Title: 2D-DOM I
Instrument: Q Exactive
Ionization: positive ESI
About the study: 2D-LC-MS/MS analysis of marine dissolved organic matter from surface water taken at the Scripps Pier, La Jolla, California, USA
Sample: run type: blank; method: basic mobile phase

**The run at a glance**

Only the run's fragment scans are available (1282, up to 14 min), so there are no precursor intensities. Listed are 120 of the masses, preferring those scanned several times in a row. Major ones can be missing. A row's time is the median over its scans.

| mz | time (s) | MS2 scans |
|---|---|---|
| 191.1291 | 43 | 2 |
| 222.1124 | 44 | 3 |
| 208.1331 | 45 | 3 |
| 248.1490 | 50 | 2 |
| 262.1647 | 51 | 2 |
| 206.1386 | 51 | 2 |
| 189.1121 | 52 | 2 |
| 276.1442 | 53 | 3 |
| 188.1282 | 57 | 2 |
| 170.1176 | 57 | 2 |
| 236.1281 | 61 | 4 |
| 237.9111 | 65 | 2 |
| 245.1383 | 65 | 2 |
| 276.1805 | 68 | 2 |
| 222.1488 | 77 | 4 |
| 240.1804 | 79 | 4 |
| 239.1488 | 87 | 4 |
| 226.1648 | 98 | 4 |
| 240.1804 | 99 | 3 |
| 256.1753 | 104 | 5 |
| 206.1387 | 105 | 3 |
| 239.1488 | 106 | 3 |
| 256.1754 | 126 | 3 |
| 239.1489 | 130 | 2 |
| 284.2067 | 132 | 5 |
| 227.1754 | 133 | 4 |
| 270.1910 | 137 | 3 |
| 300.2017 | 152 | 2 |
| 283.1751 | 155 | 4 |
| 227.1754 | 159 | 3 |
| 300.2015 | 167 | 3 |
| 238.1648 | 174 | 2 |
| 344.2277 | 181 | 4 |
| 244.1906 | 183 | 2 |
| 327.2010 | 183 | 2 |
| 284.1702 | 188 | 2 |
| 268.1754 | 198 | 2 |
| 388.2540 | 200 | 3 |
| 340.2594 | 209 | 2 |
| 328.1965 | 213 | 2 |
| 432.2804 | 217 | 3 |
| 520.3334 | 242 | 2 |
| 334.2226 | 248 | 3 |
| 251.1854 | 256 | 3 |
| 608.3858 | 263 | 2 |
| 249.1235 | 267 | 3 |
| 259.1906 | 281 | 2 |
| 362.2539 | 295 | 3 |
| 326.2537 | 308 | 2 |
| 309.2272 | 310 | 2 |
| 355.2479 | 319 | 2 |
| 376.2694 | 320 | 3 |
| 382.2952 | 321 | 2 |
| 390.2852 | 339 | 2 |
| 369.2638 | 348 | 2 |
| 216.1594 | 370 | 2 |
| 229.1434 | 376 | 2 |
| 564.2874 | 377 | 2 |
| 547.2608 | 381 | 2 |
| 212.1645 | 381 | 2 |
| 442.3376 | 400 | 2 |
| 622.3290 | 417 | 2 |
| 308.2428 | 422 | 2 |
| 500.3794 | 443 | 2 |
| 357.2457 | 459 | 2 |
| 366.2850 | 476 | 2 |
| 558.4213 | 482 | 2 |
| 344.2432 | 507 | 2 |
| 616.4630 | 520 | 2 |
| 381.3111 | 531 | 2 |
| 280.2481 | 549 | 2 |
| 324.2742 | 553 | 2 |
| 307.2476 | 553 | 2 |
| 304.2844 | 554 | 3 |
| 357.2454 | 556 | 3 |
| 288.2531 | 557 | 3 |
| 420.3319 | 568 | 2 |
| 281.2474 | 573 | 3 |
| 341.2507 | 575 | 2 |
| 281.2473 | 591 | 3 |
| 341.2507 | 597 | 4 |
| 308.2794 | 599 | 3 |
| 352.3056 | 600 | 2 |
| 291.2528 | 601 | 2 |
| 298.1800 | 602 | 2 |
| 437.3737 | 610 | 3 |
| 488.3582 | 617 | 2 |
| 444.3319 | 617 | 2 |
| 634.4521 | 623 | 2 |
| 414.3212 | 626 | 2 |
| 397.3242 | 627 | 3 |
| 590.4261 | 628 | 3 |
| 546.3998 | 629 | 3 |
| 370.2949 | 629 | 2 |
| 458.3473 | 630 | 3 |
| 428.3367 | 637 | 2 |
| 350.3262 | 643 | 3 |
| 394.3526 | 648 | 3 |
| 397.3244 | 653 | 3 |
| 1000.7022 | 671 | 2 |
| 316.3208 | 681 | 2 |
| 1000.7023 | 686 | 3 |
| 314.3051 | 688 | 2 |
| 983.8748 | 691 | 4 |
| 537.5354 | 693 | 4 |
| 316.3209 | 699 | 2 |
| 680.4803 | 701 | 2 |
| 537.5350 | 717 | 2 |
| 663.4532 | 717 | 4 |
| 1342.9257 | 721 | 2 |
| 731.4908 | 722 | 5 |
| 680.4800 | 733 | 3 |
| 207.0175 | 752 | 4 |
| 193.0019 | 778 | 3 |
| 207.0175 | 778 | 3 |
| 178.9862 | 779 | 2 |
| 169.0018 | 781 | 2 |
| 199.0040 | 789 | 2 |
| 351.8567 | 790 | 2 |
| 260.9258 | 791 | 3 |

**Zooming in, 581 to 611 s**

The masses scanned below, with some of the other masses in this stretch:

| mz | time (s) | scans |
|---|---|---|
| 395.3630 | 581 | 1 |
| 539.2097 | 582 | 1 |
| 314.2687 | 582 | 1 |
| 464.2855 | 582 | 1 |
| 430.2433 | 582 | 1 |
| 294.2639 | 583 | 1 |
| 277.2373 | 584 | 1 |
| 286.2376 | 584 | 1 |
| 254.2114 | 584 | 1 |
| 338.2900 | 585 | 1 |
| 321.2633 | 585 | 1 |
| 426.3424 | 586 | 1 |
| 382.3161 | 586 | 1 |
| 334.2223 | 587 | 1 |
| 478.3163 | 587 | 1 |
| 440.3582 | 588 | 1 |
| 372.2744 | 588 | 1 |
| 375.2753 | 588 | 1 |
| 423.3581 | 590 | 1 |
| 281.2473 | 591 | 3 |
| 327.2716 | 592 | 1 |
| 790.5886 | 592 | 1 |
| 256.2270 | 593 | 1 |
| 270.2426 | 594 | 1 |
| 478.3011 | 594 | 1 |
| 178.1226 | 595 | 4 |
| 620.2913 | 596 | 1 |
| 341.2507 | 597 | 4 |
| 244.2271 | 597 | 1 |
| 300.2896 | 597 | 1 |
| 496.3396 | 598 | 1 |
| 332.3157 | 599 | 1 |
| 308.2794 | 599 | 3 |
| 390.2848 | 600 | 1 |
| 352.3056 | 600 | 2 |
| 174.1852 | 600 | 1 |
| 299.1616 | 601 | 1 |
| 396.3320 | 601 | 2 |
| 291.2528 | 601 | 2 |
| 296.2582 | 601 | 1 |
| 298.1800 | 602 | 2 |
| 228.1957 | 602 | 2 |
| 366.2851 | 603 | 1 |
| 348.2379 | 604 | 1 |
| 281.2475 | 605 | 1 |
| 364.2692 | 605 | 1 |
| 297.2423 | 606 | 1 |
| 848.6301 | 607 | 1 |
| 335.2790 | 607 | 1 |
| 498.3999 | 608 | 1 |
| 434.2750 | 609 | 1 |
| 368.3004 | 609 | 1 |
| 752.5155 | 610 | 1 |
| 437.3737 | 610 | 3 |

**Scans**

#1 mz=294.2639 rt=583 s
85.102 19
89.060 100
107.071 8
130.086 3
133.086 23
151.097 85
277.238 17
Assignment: Ion C15H36NO4+, likely [M+NH4]+ of C15H32O4; structure open.
Structure candidates for C15H32O4 [M+NH4]+, most likely first:
- 2-[2-(2-nonoxyethoxy)ethoxy]ethanol, CCCCCCCCCOCCOCCOCCO: 0.45
- 2-[2-[2-(7-methyloctoxy)ethoxy]ethoxy]ethanol, CC(C)CCCCCCOCCOCCOCCO: 0.04
- not listed: 0.51
Annotated peaks:
- m/z 85.102 C6H13+
- m/z 107.071 C4H11O3+
- m/z 151.097 C6H15O4+
- m/z 277.238 C15H33O4+ loss of NH3

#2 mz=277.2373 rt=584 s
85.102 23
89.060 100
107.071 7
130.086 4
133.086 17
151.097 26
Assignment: Elutes with scan 1, and together they fit one molecule, C15H32O4, as [M+NH4]+ there and [M+H]+ here. The ion is then C15H33O4+.
Annotated peaks:
- m/z 85.102 C6H13+
- m/z 107.071 C4H11O3+
- m/z 151.097 C6H15O4+

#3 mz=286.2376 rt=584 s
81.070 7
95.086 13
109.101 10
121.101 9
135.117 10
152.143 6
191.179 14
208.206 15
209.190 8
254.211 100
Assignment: Ion C16H32NO3+, likely [M+H]+ of C16H31NO3; structure open.
Annotated peaks:
- m/z 81.070 C6H9+
- m/z 95.086 C7H11+
- m/z 109.101 C8H13+
- m/z 121.101 C9H13+
- m/z 135.117 C10H15+
- m/z 152.143 C10H18N+
- m/z 191.179 C14H23+
- m/z 208.206 C14H26N+ loss of C2H6O3
- m/z 209.190 C14H25O+ loss of C2H7NO2
- m/z 254.211 C15H28NO2+ loss of CH4O

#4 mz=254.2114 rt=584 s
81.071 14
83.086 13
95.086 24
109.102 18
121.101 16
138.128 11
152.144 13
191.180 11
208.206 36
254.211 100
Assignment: Composition C15H28NO2+; not identified further.
Annotated peaks:
- m/z 81.071 C6H9+
- m/z 83.086 C6H11+
- m/z 95.086 C7H11+
- m/z 109.102 C8H13+
- m/z 121.101 C9H13+
- m/z 138.128 C9H16N+
- m/z 152.144 C10H18N+
- m/z 191.180 C14H23+ loss of CH5NO2
- m/z 208.206 C14H26N+ loss of CH2O2
- m/z 254.211 C15H28NO2+ (precursor)

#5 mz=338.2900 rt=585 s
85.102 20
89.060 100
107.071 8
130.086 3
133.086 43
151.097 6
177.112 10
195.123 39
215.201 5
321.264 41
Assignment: Ion C17H40NO5+, likely [M+NH4]+ of C17H36O5; structure open. Likely class: Organooxygen compounds.
Structure candidates for C17H36O5 [M+NH4]+, most likely first:
- 2-[2-[2-(2-nonoxyethoxy)ethoxy]ethoxy]ethanol, CCCCCCCCCOCCOCCOCCOCCO: 0.34
- 2-[2-[2-[2-(7-methyloctoxy)ethoxy]ethoxy]ethoxy]ethanol, CC(C)CCCCCCOCCOCCOCCOCCO: 0.06
- not listed: 0.60
Annotated peaks:
- m/z 85.102 C6H13+
- m/z 107.071 C4H11O3+
- m/z 151.097 C6H15O4+
- m/z 195.123 C8H19O5+
- m/z 321.264 C17H37O5+ loss of NH3

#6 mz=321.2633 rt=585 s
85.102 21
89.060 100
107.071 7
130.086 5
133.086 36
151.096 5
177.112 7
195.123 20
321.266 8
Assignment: Comes out with scan 5, and the two masses fit one molecule, C17H36O5, as [M+NH4]+ there and [M+H]+ here. That would make the ion C17H37O5+.
Annotated peaks:
- m/z 85.102 C6H13+
- m/z 107.071 C4H11O3+
- m/z 151.096 C6H15O4+
- m/z 195.123 C8H19O5+
- m/z 321.266 C17H37O5+ (precursor)

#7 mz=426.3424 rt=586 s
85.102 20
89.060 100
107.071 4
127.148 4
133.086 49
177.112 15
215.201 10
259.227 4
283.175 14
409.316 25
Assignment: [M+NH4]+ of C21H44O7; best candidate, uncertain: CCCCCCCCCOCCOCCOCCOCCOCCOCCO. Likely class: Organooxygen compounds.
Structure candidates for C21H44O7 [M+NH4]+, most likely first:
- CCCCCCCCCOCCOCCOCCOCCOCCOCCO: 0.66
- not listed: 0.34
Annotated peaks:
- m/z 85.102 C6H13+
- m/z 89.060 C4H9O2+
- m/z 133.086 C6H13O3+
- m/z 177.112 C8H17O4+
- m/z 215.201 C13H27O2+
- m/z 283.175 C12H27O7+
- m/z 409.316 C21H45O7+ loss of NH3

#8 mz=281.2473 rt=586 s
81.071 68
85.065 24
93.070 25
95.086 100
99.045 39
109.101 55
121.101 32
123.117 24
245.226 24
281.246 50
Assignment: [M+H]+ of C18H32O2. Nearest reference: FA 18:2; the fit is partial. The chain is known only by its carbons and double bonds.
Annotated peaks:
- m/z 81.071 C6H9+
- m/z 85.065 C5H9O+
- m/z 93.070 C7H9+
- m/z 95.086 C7H11+
- m/z 109.101 C8H13+
- m/z 121.101 C9H13+
- m/z 123.117 C9H15+
- m/z 245.226 C18H29+ loss of 2 H2O
- m/z 281.246 C18H33O2+ (precursor)

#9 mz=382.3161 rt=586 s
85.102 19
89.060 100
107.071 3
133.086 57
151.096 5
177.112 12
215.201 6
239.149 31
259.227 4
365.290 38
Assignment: Ion C19H44NO6+, likely [M+NH4]+ of C19H40O6; structure open. Likely class: Organooxygen compounds.
Annotated peaks:
- m/z 85.102 C6H13+
- m/z 89.060 C4H9O2+
- m/z 133.086 C6H13O3+
- m/z 151.096 C6H15O4+
- m/z 177.112 C8H17O4+
- m/z 239.149 C10H23O6+
- m/z 365.290 C19H41O6+ loss of NH3

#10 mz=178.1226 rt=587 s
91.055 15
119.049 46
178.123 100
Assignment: Composition C11H16NO+; not identified further.
Structure candidates for C11H16NO [M]+, most likely first:
- [(E)-2-(4-hydroxyphenyl)ethenyl]-trimethylazanium, C[N+](C)(C)C=Cc1ccc(O)cc1: 0.12
- trimethyl(phenacyl)azanium, C[N+](C)(C)CC(=O)c1ccccc1: 0.10
- trimethyl-(4-methylbenzoyl)azanium, Cc1ccc(C(=O)[N+](C)(C)C)cc1: 0.06
- (2-formylphenyl)methyl-trimethylazanium, C[N+](C)(C)Cc1ccccc1C=O: 0.05
- not listed: 0.67
Annotated peaks:
- m/z 91.055 C7H7+ loss of C4H9NO
- m/z 119.049 C8H7O+ loss of C3H9N
- m/z 178.123 C11H16NO+ (precursor)

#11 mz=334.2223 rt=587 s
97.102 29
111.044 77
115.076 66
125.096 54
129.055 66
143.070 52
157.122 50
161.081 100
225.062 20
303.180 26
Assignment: Ion C16H32NO6+, likely [M+NH4]+ of C16H28O6; structure open. Likely class: Fatty Acyls.
Annotated peaks:
- m/z 97.102 C7H13+
- m/z 111.044 C6H7O2+
- m/z 115.076 C6H11O2+
- m/z 125.096 C8H13O+
- m/z 129.055 C6H9O3+
- m/z 143.070 C7H11O3+
- m/z 157.122 C9H17O2+
- m/z 161.081 C7H13O4+

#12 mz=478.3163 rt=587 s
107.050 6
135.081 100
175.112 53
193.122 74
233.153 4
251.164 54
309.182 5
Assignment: Composition C27H44NO6+; not identified further. Likely class: Benzene and substituted derivatives.
Annotated peaks:
- m/z 107.050 C7H7O+
- m/z 135.081 C9H11O+
- m/z 175.112 C12H15O+
- m/z 193.122 C12H17O2+
- m/z 251.164 C15H23O3+

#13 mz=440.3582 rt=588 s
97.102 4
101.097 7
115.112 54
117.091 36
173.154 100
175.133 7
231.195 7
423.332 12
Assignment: Ion C22H50NO7+, likely [M+NH4]+ of C22H46O7; structure open. Likely class: Organooxygen compounds.
Structure candidates for C22H46O7 [M+NH4]+, most likely first:
- CCCCOCC(C)OCC(C)OCC(C)OCC(C)OCC(C)OCC(C)O: 0.42
- CCCCOC(C)COC(C)COC(C)COC(C)COC(C)COC(C)CO: 0.18
- CC(C)COC(C)COC(C)COC(C)COC(C)COC(C)COC(C)CO: 0.09
- not listed: 0.31
Annotated peaks:
- m/z 101.097 C6H13O+
- m/z 115.112 C7H15O+
- m/z 117.091 C6H13O2+
- m/z 173.154 C10H21O2+
- m/z 175.133 C9H19O3+
- m/z 231.195 C13H27O3+
- m/z 423.332 C22H47O7+ loss of NH3

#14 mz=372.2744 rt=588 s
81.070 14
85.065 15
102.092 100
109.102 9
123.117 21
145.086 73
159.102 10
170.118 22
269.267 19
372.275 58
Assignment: Composition C20H38NO5+; not identified further.
Annotated peaks:
- m/z 81.070 C6H9+
- m/z 85.065 C5H9O+
- m/z 109.102 C8H13+
- m/z 123.117 C9H15+
- m/z 145.086 C7H13O3+
- m/z 159.102 C8H15O3+
- m/z 170.118 C9H16NO2+
- m/z 372.275 C20H38NO5+ (precursor)

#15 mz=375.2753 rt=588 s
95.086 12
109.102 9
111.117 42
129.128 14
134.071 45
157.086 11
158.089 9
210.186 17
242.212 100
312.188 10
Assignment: Tentative composition C21H35N4O2+.
Annotated peaks:
- m/z 95.086 C7H11+
- m/z 109.102 C8H13+
- m/z 111.117 C8H15+
- m/z 129.128 C8H17O+
- m/z 134.071 C7H8N3+
- m/z 210.186 C13H24NO+
- m/z 242.212 C14H28NO2+

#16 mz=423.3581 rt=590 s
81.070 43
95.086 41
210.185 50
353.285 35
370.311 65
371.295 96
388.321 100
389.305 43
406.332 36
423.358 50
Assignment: Best formula C25H46N2O3 as [M+H]+; not identified further.
Annotated peaks:
- m/z 81.070 C6H9+
- m/z 95.086 C7H11+
- m/z 210.185 C13H24NO+
- m/z 370.311 C25H40NO+ loss of 2 H2O + NH3
- m/z 388.321 C25H42NO2+ loss of H2O + NH3
- m/z 406.332 C25H44NO3+ loss of NH3
- m/z 423.358 C25H47N2O3+ (precursor)

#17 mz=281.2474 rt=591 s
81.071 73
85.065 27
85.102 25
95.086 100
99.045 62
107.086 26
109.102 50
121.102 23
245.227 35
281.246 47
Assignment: Composition C18H33O2+; not identified further. Likely class: Fatty Acyls.
Annotated peaks:
- m/z 81.071 C6H9+
- m/z 85.065 C5H9O+
- m/z 85.102 C6H13+
- m/z 95.086 C7H11+
- m/z 99.045 C5H7O2+
- m/z 107.086 C8H11+
- m/z 109.102 C8H13+
- m/z 121.102 C9H13+
- m/z 245.227 C18H29+ loss of 2 H2O
- m/z 281.246 C18H33O2+ (precursor)

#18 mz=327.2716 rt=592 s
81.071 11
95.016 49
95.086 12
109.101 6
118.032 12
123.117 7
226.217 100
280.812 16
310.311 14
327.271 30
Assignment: Small ions: 123.117 C9H15+, 109.101 C8H13+, 95.086 C7H11+, 81.071 C6H9+.

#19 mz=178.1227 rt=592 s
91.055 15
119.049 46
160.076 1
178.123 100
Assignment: Composition C11H16NO+; not identified further.
Structure candidates for C11H16NO [M]+, most likely first:
- trimethyl(phenacyl)azanium, C[N+](C)(C)CC(=O)c1ccccc1: 0.19
- [(E)-2-(4-hydroxyphenyl)ethenyl]-trimethylazanium, C[N+](C)(C)C=Cc1ccc(O)cc1: 0.06
- trimethyl-(4-methylbenzoyl)azanium, Cc1ccc(C(=O)[N+](C)(C)C)cc1: 0.06
- (2-formylphenyl)methyl-trimethylazanium, C[N+](C)(C)Cc1ccccc1C=O: 0.04
- not listed: 0.65
Annotated peaks:
- m/z 91.055 C7H7+ loss of C4H9NO
- m/z 119.049 C8H7O+ loss of C3H9N
- m/z 178.123 C11H16NO+ (precursor)

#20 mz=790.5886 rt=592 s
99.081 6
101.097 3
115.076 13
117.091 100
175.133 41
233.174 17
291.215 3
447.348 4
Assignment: [M+NH4]+ of C39H80O14, probably CC(O)COC(C)COC(C)COC(C)COC(C)COC(C)COC(C)COC(C)COC(C)COC(C)COC(C)COC(C)COC(C)CO. Likely class: Organooxygen compounds.
Structure candidates for C39H80O14 [M+NH4]+, most likely first:
- CC(O)COC(C)COC(C)COC(C)COC(C)COC(C)COC(C)COC(C)COC(C)COC(C)COC(C)COC(C)COC(C)CO: 0.76
- not listed: 0.24
Annotated peaks:
- m/z 99.081 C6H11O+
- m/z 115.076 C6H11O2+
- m/z 117.091 C6H13O2+
- m/z 175.133 C9H19O3+
- m/z 233.174 C12H25O4+

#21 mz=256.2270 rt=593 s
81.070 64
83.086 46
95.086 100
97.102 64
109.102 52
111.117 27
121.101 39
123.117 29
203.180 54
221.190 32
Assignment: Composition C15H30NO2+; not identified further.
Annotated peaks:
- m/z 81.070 C6H9+
- m/z 83.086 C6H11+
- m/z 95.086 C7H11+
- m/z 97.102 C7H13+
- m/z 109.102 C8H13+
- m/z 111.117 C8H15+
- m/z 121.101 C9H13+
- m/z 123.117 C9H15+
- m/z 203.180 C15H23+ loss of 2 H2O + NH3
- m/z 221.190 C15H25O+ loss of H2O + NH3

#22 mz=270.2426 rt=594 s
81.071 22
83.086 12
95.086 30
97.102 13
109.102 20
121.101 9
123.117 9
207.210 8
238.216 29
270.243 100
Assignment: Ion C16H32NO2+, likely [M+H]+ of C16H31NO2; structure open.
Structure candidates for C16H31NO2 [M+H]+, most likely first:
- COC(=O)CCCCCCCC=CCCCCCN (in silico): 0.11
- not listed: 0.89
Annotated peaks:
- m/z 81.071 C6H9+
- m/z 83.086 C6H11+
- m/z 95.086 C7H11+
- m/z 97.102 C7H13+
- m/z 109.102 C8H13+
- m/z 121.101 C9H13+
- m/z 123.117 C9H15+
- m/z 270.243 C16H32NO2+ (precursor)

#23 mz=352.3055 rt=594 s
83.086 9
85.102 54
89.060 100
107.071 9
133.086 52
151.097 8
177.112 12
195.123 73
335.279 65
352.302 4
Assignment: Ion C18H42NO5+, likely [M+NH4]+ of C18H38O5; structure open. Likely class: Organooxygen compounds.
Structure candidates for C18H38O5 [M+NH4]+, most likely first:
- 2-[2-[2-(2-decoxyethoxy)ethoxy]ethoxy]ethanol, CCCCCCCCCCOCCOCCOCCOCCO: 0.37
- 2-[2-[2-[2-(8-methylnonoxy)ethoxy]ethoxy]ethoxy]ethanol, CC(C)CCCCCCCOCCOCCOCCOCCO: 0.05
- not listed: 0.58
Annotated peaks:
- m/z 83.086 C6H11+
- m/z 85.102 C6H13+
- m/z 107.071 C4H11O3+
- m/z 151.097 C6H15O4+
- m/z 195.123 C8H19O5+
- m/z 335.279 C18H39O5+ loss of NH3

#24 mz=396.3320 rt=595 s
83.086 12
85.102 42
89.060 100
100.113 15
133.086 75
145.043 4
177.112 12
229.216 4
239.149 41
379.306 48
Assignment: Ion C20H46NO6+, likely [M+NH4]+ of C20H42O6; structure open. Likely class: Organooxygen compounds.
Structure candidates for C20H42O6 [M+NH4]+, most likely first:
- 2-[2-[2-[2-(2-decoxyethoxy)ethoxy]ethoxy]ethoxy]ethanol, CCCCCCCCCCOCCOCCOCCOCCOCCO: 0.52
- CCCCC(C)CCCCOCCOCCOCCOCCOCCO: 0.06
- CCCCCCC(C)CCOCCOCCOCCOCCOCCO: 0.05
- CC(C)CCCCCCCOCCOCCOCCOCCOCCO: 0.04
- CCCCCC(C)CCCOCCOCCOCCOCCOCCO: 0.04
- not listed: 0.29
Annotated peaks:
- m/z 83.086 C6H11+
- m/z 85.102 C6H13+
- m/z 89.060 C4H9O2+
- m/z 133.086 C6H13O3+
- m/z 177.112 C8H17O4+
- m/z 239.149 C10H23O6+
- m/z 379.306 C20H43O6+ loss of NH3

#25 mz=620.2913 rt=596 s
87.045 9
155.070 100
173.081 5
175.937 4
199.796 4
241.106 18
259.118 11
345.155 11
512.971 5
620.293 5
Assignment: Ion C28H46NO14+, likely [M+NH4]+ of C28H42O14; structure open.
Structure candidates for C28H42O14 [M+NH4]+, most likely first:
- CC1CC(=O)OC(C)CC(=O)OC(C)CC(=O)OC(C)CC(=O)OC(C)CC(=O)OC(C)CC(=O)OC(C)CC(=O)O1: 0.46
- CCC1OC(=O)C(CC)OC(=O)C(CC)OC(=O)C(CC)OC(=O)C(CC)OC(=O)C(CC)OC(=O)C(CC)OC1=O: 0.13
- not listed: 0.41
Annotated peaks:
- m/z 87.045 C4H7O2+
- m/z 155.070 C8H11O3+
- m/z 173.081 C8H13O4+
- m/z 259.118 C12H19O6+
- m/z 345.155 C16H25O8+
- m/z 620.293 C28H46NO14+ (precursor)

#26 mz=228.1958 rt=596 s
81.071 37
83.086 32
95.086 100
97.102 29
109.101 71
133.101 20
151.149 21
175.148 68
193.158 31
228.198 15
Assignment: Composition C13H26NO2+; not identified further. Likely class: Fatty Acyls.
Annotated peaks:
- m/z 81.071 C6H9+
- m/z 83.086 C6H11+
- m/z 95.086 C7H11+
- m/z 97.102 C7H13+
- m/z 109.101 C8H13+
- m/z 133.101 C10H13+
- m/z 151.149 C11H19+ loss of C2H7NO2
- m/z 175.148 C13H19+ loss of 2 H2O + NH3
- m/z 193.158 C13H21O+ loss of H2O + NH3
- m/z 228.198 C13H26NO2+ (precursor)

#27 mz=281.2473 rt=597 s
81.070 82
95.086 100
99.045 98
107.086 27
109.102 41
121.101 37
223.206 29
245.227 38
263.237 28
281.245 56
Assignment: Tentative: FA 18:2 (C18H32O2, [M+H]+). The chain is known only by its carbons and double bonds. Compound class: fatty acid.
Annotated peaks:
- m/z 81.070 C6H9+
- m/z 95.086 C7H11+
- m/z 107.086 C8H11+
- m/z 109.102 C8H13+
- m/z 121.101 C9H13+
- m/z 245.227 C18H29+ loss of 2 H2O
- m/z 263.237 C18H31O+ loss of H2O
- m/z 281.245 C18H33O2+ (precursor)

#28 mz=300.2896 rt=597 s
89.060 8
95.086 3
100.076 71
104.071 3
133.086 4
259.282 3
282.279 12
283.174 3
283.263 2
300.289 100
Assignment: Likely the lipid SPB 18:1;O2 (C18H37NO2, [M+H]+).
Annotated peaks:
- m/z 95.086 C7H11+
- m/z 100.076 C5H10NO+
- m/z 104.071 C4H10NO2+
- m/z 282.279 C18H36NO+ loss of H2O
- m/z 300.289 C18H38NO2+ (precursor)

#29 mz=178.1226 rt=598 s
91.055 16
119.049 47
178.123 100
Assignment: Composition C11H16NO+; not identified further.
Structure candidates for C11H16NO [M]+, most likely first:
- trimethyl(phenacyl)azanium, C[N+](C)(C)CC(=O)c1ccccc1: 0.19
- [(E)-2-(4-hydroxyphenyl)ethenyl]-trimethylazanium, C[N+](C)(C)C=Cc1ccc(O)cc1: 0.06
- trimethyl-(4-methylbenzoyl)azanium, Cc1ccc(C(=O)[N+](C)(C)C)cc1: 0.06
- (2-formylphenyl)methyl-trimethylazanium, C[N+](C)(C)Cc1ccccc1C=O: 0.04
- not listed: 0.65
Annotated peaks:
- m/z 91.055 C7H7+ loss of C4H9NO
- m/z 119.049 C8H7O+ loss of C3H9N
- m/z 178.123 C11H16NO+ (precursor)

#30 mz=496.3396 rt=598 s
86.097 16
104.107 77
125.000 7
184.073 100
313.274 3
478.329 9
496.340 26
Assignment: lysophosphatidylcholine; LPC 16:0; C24H50NO7P; [M+H]+.
Annotated peaks:
- m/z 86.097 C5H12N+
- m/z 104.107 C5H14NO+
- m/z 125.000 C2H6O4P+
- m/z 184.073 C5H15NO4P+
- m/z 478.329 C24H49NO6P+ loss of H2O
- m/z 496.340 C24H51NO7P+ (precursor)

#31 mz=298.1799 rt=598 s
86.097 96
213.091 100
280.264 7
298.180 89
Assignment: Ion C19H24NO2+, likely [M+H]+ of C19H23NO2; structure open.
Annotated peaks:
- m/z 86.097 C5H12N+
- m/z 213.091 C14H13O2+ loss of C5H11N
- m/z 298.180 C19H24NO2+ (precursor)

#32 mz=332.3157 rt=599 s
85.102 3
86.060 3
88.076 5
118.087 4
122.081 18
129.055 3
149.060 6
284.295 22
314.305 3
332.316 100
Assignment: Tentative composition C19H42NO3+.
Annotated peaks:
- m/z 85.102 C6H13+
- m/z 86.060 C4H8NO+
- m/z 88.076 C4H10NO+
- m/z 118.087 C5H12NO2+
- m/z 122.081 C4H12NO3+
- m/z 284.295 C18H38NO+ loss of CH4O2
- m/z 314.305 C19H40NO2+ loss of H2O
- m/z 332.316 C19H42NO3+ (precursor)

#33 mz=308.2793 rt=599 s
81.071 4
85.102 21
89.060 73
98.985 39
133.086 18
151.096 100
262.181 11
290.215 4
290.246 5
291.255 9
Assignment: Ion C16H38NO4+, likely [M+NH4]+ of C16H34O4; structure open. Likely class: Organooxygen compounds.
Structure candidates for C16H34O4 [M+NH4]+, most likely first:
- 2-[2-(2-decoxyethoxy)ethoxy]ethanol, CCCCCCCCCCOCCOCCOCCO: 0.18
- 2-[2-[2-(8-methylnonoxy)ethoxy]ethoxy]ethanol, CC(C)CCCCCCCOCCOCCOCCO: 0.08
- 2-[2-[2-(2-methylnonoxy)ethoxy]ethoxy]ethanol, CCCCCCCC(C)COCCOCCOCCO: 0.04
- 2-[2-[2-(3-methylnonoxy)ethoxy]ethoxy]ethanol, CCCCCCC(C)CCOCCOCCOCCO: 0.03
- not listed: 0.67
Annotated peaks:
- m/z 81.071 C6H9+
- m/z 85.102 C6H13+
- m/z 151.096 C6H15O4+
- m/z 291.255 C16H35O4+ loss of NH3

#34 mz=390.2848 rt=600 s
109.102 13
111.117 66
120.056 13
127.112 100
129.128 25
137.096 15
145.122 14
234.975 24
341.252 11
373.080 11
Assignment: Tentative composition C20H40NO6+.
Annotated peaks:
- m/z 109.102 C8H13+
- m/z 111.117 C8H15+
- m/z 127.112 C8H15O+
- m/z 129.128 C8H17O+
- m/z 137.096 C9H13O+
- m/z 145.122 C8H17O2+

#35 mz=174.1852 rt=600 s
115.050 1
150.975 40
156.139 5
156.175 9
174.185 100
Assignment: Ion C10H24NO+, likely [M+H]+ of C10H23NO; structure open.

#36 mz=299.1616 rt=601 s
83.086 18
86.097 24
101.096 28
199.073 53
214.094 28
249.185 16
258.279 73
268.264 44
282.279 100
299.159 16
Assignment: Small ions: 101.096 C6H13O+, 86.097 C5H12N+, 83.086 C6H11+. Often a marker: 86.097 (leucine or isoleucine immonium); isomers are possible.

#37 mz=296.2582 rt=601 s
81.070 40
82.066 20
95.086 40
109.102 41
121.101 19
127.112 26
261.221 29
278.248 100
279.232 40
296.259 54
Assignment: Level 3: related to FA 18:2;O, with +HN -O (-0.9840 Da). Formula C18H33NO2, [M+H]+. Treat the relationship as a lead only.
Annotated peaks:
- m/z 81.070 C6H9+
- m/z 95.086 C7H11+
- m/z 109.102 C8H13+
- m/z 121.101 C9H13+
- m/z 127.112 C8H15O+
- m/z 278.248 C18H32NO+ loss of H2O
- m/z 279.232 C18H31O2+ loss of NH3
- m/z 296.259 C18H34NO2+ (precursor)

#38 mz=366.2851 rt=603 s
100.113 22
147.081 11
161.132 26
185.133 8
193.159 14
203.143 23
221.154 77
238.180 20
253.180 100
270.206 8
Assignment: Small ions: 161.132 C12H17+, 147.081 C10H11O+, 100.113 C6H14N+. Formula candidates: C18H40NO6+ 0.42.

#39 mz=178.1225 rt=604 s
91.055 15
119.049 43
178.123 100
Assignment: Composition C11H16NO+; not identified further.
Structure candidates for C11H16NO [M]+, most likely first:
- trimethyl(phenacyl)azanium, C[N+](C)(C)CC(=O)c1ccccc1: 0.19
- [(E)-2-(4-hydroxyphenyl)ethenyl]-trimethylazanium, C[N+](C)(C)C=Cc1ccc(O)cc1: 0.06
- trimethyl-(4-methylbenzoyl)azanium, Cc1ccc(C(=O)[N+](C)(C)C)cc1: 0.06
- (2-formylphenyl)methyl-trimethylazanium, C[N+](C)(C)Cc1ccccc1C=O: 0.04
- not listed: 0.65
Annotated peaks:
- m/z 91.055 C7H7+ loss of C4H9NO
- m/z 119.049 C8H7O+ loss of C3H9N
- m/z 178.123 C11H16NO+ (precursor)

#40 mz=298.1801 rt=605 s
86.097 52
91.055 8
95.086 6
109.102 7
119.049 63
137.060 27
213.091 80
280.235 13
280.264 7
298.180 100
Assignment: Composition C19H24NO2+; not identified further.
Annotated peaks:
- m/z 86.097 C5H12N+
- m/z 91.055 C7H7+
- m/z 95.086 C7H11+
- m/z 109.102 C8H13+
- m/z 119.049 C8H7O+
- m/z 137.060 C8H9O2+
- m/z 213.091 C14H13O2+ loss of C5H11N
- m/z 298.180 C19H24NO2+ (precursor)

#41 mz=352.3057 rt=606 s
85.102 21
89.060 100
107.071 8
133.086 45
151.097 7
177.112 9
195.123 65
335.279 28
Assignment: Ion C18H42NO5+, likely [M+NH4]+ of C18H38O5; structure open. Likely class: Organooxygen compounds.
Structure candidates for C18H38O5 [M+NH4]+, most likely first:
- 2-[2-[2-(2-decoxyethoxy)ethoxy]ethoxy]ethanol, CCCCCCCCCCOCCOCCOCCOCCO: 0.37
- 2-[2-[2-[2-(8-methylnonoxy)ethoxy]ethoxy]ethoxy]ethanol, CC(C)CCCCCCCOCCOCCOCCOCCO: 0.05
- not listed: 0.58
Annotated peaks:
- m/z 85.102 C6H13+
- m/z 107.071 C4H11O3+
- m/z 151.097 C6H15O4+
- m/z 195.123 C8H19O5+
- m/z 335.279 C18H39O5+ loss of NH3

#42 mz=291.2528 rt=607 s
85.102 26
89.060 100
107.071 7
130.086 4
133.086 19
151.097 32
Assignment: Appears at about the same time as scan 33, and the two masses fit one molecule, C16H34O4, as [M+NH4]+ there and [M+H]+ here. The ion is then C16H35O4+.
Annotated peaks:
- m/z 85.102 C6H13+
- m/z 107.071 C4H11O3+
- m/z 151.097 C6H15O4+

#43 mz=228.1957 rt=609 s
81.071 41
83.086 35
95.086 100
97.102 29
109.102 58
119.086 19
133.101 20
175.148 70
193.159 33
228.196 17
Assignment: Composition C13H26NO2+; not identified further. Likely class: Fatty Acyls.
Annotated peaks:
- m/z 81.071 C6H9+
- m/z 83.086 C6H11+
- m/z 95.086 C7H11+
- m/z 97.102 C7H13+
- m/z 109.102 C8H13+
- m/z 119.086 C9H11+
- m/z 133.101 C10H13+
- m/z 175.148 C13H19+ loss of 2 H2O + NH3
- m/z 193.159 C13H21O+ loss of H2O + NH3
- m/z 228.196 C13H26NO2+ (precursor)

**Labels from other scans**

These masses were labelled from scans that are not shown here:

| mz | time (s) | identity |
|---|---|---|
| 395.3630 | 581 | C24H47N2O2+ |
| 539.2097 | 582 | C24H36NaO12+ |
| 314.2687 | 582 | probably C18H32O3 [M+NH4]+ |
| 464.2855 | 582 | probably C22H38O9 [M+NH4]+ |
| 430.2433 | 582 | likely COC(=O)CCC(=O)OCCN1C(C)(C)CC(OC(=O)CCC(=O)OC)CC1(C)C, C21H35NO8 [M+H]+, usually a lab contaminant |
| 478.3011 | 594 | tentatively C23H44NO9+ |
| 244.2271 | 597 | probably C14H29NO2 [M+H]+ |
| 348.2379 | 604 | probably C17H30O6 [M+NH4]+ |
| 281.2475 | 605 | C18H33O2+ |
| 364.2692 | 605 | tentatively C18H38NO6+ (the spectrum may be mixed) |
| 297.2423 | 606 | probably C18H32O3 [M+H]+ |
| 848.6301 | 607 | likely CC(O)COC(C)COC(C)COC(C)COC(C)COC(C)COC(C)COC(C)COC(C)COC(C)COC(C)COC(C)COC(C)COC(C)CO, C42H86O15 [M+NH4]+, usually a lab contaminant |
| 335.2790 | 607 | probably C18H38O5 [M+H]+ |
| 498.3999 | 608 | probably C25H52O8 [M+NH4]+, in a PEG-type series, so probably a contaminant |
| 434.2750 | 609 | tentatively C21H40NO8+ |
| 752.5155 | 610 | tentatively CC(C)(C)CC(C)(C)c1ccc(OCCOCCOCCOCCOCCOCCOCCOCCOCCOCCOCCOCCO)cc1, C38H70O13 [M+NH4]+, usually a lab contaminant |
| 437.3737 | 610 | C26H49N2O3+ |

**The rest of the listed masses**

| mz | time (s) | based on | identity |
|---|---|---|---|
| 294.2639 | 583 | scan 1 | probably C15H32O4 [M+NH4]+ |
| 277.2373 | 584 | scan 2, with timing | probably [M+H]+ of the molecule that gives 294.2639 (C15H32O4) |
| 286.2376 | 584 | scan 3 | probably C16H31NO3 [M+H]+ |
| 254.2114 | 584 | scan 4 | C15H28NO2+ |
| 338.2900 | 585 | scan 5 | probably C17H36O5 [M+NH4]+ |
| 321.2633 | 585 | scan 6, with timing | probably [M+H]+ of the molecule that gives 338.2900 (C17H36O5) |
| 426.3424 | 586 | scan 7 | tentatively CCCCCCCCCOCCOCCOCCOCCOCCOCCO, C21H44O7 [M+NH4]+, usually a lab contaminant |
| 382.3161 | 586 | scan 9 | probably C19H40O6 [M+NH4]+ |
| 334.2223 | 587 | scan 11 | probably C16H28O6 [M+NH4]+ |
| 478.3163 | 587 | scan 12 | C27H44NO6+ |
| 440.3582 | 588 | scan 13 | probably C22H46O7 [M+NH4]+ |
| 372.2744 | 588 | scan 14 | C20H38NO5+ |
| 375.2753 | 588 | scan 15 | tentatively C21H35N4O2+ |
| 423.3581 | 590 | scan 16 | probably C25H46N2O3 [M+H]+ |
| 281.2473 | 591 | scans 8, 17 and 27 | tentatively FA 18:2 or an isomer, C18H32O2 [M+H]+ |
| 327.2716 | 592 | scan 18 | unknown |
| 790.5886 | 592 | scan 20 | likely CC(O)COC(C)COC(C)COC(C)COC(C)COC(C)COC(C)COC(C)COC(C)COC(C)COC(C)COC(C)COC(C)CO, C39H80O14 [M+NH4]+, usually a lab contaminant |
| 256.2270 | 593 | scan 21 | C15H30NO2+ |
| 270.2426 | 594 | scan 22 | probably C16H31NO2 [M+H]+ |
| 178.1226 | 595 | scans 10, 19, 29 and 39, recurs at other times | C11H16NO+ (perhaps background, or a peak's tail) |
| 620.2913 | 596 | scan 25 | probably C28H42O14 [M+NH4]+ |
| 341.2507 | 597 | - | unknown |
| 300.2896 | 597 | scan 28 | likely SPB 18:1;O2, C18H37NO2 [M+H]+ |
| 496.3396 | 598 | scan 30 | LPC 16:0, C24H50NO7P [M+H]+ |
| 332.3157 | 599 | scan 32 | tentatively C19H42NO3+ |
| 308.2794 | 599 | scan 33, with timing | probably [M+NH4]+ of the molecule that gives 291.2528 (C16H34O4) |
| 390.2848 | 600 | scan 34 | tentatively C20H40NO6+ |
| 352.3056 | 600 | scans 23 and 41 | probably C18H38O5 [M+NH4]+ |
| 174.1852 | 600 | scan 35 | probably C10H23NO [M+H]+ |
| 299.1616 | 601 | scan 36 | unknown |
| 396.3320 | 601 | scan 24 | probably C20H42O6 [M+NH4]+ |
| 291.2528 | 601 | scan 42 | probably C16H34O4 [M+H]+ |
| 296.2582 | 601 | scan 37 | probably C18H33NO2 [M+H]+ |
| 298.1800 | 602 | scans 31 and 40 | probably C19H23NO2 [M+H]+ |
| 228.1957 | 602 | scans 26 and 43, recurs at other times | C13H26NO2+ (perhaps background, or a peak's tail) |
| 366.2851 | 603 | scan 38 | unknown |
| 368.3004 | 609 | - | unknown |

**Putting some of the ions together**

- At 583 s, 2 masses probably come from one molecule, C15H32O4: 294.2639 [M+NH4]+ and 277.2373 [M+H]+.
- At 585 s, 2 masses probably come from one molecule, C17H36O5: 338.2900 [M+NH4]+ and 321.2633 [M+H]+.
- At 601 s, 2 masses probably come from one molecule, C16H34O4: 291.2528 [M+H]+ and 308.2794 [M+NH4]+.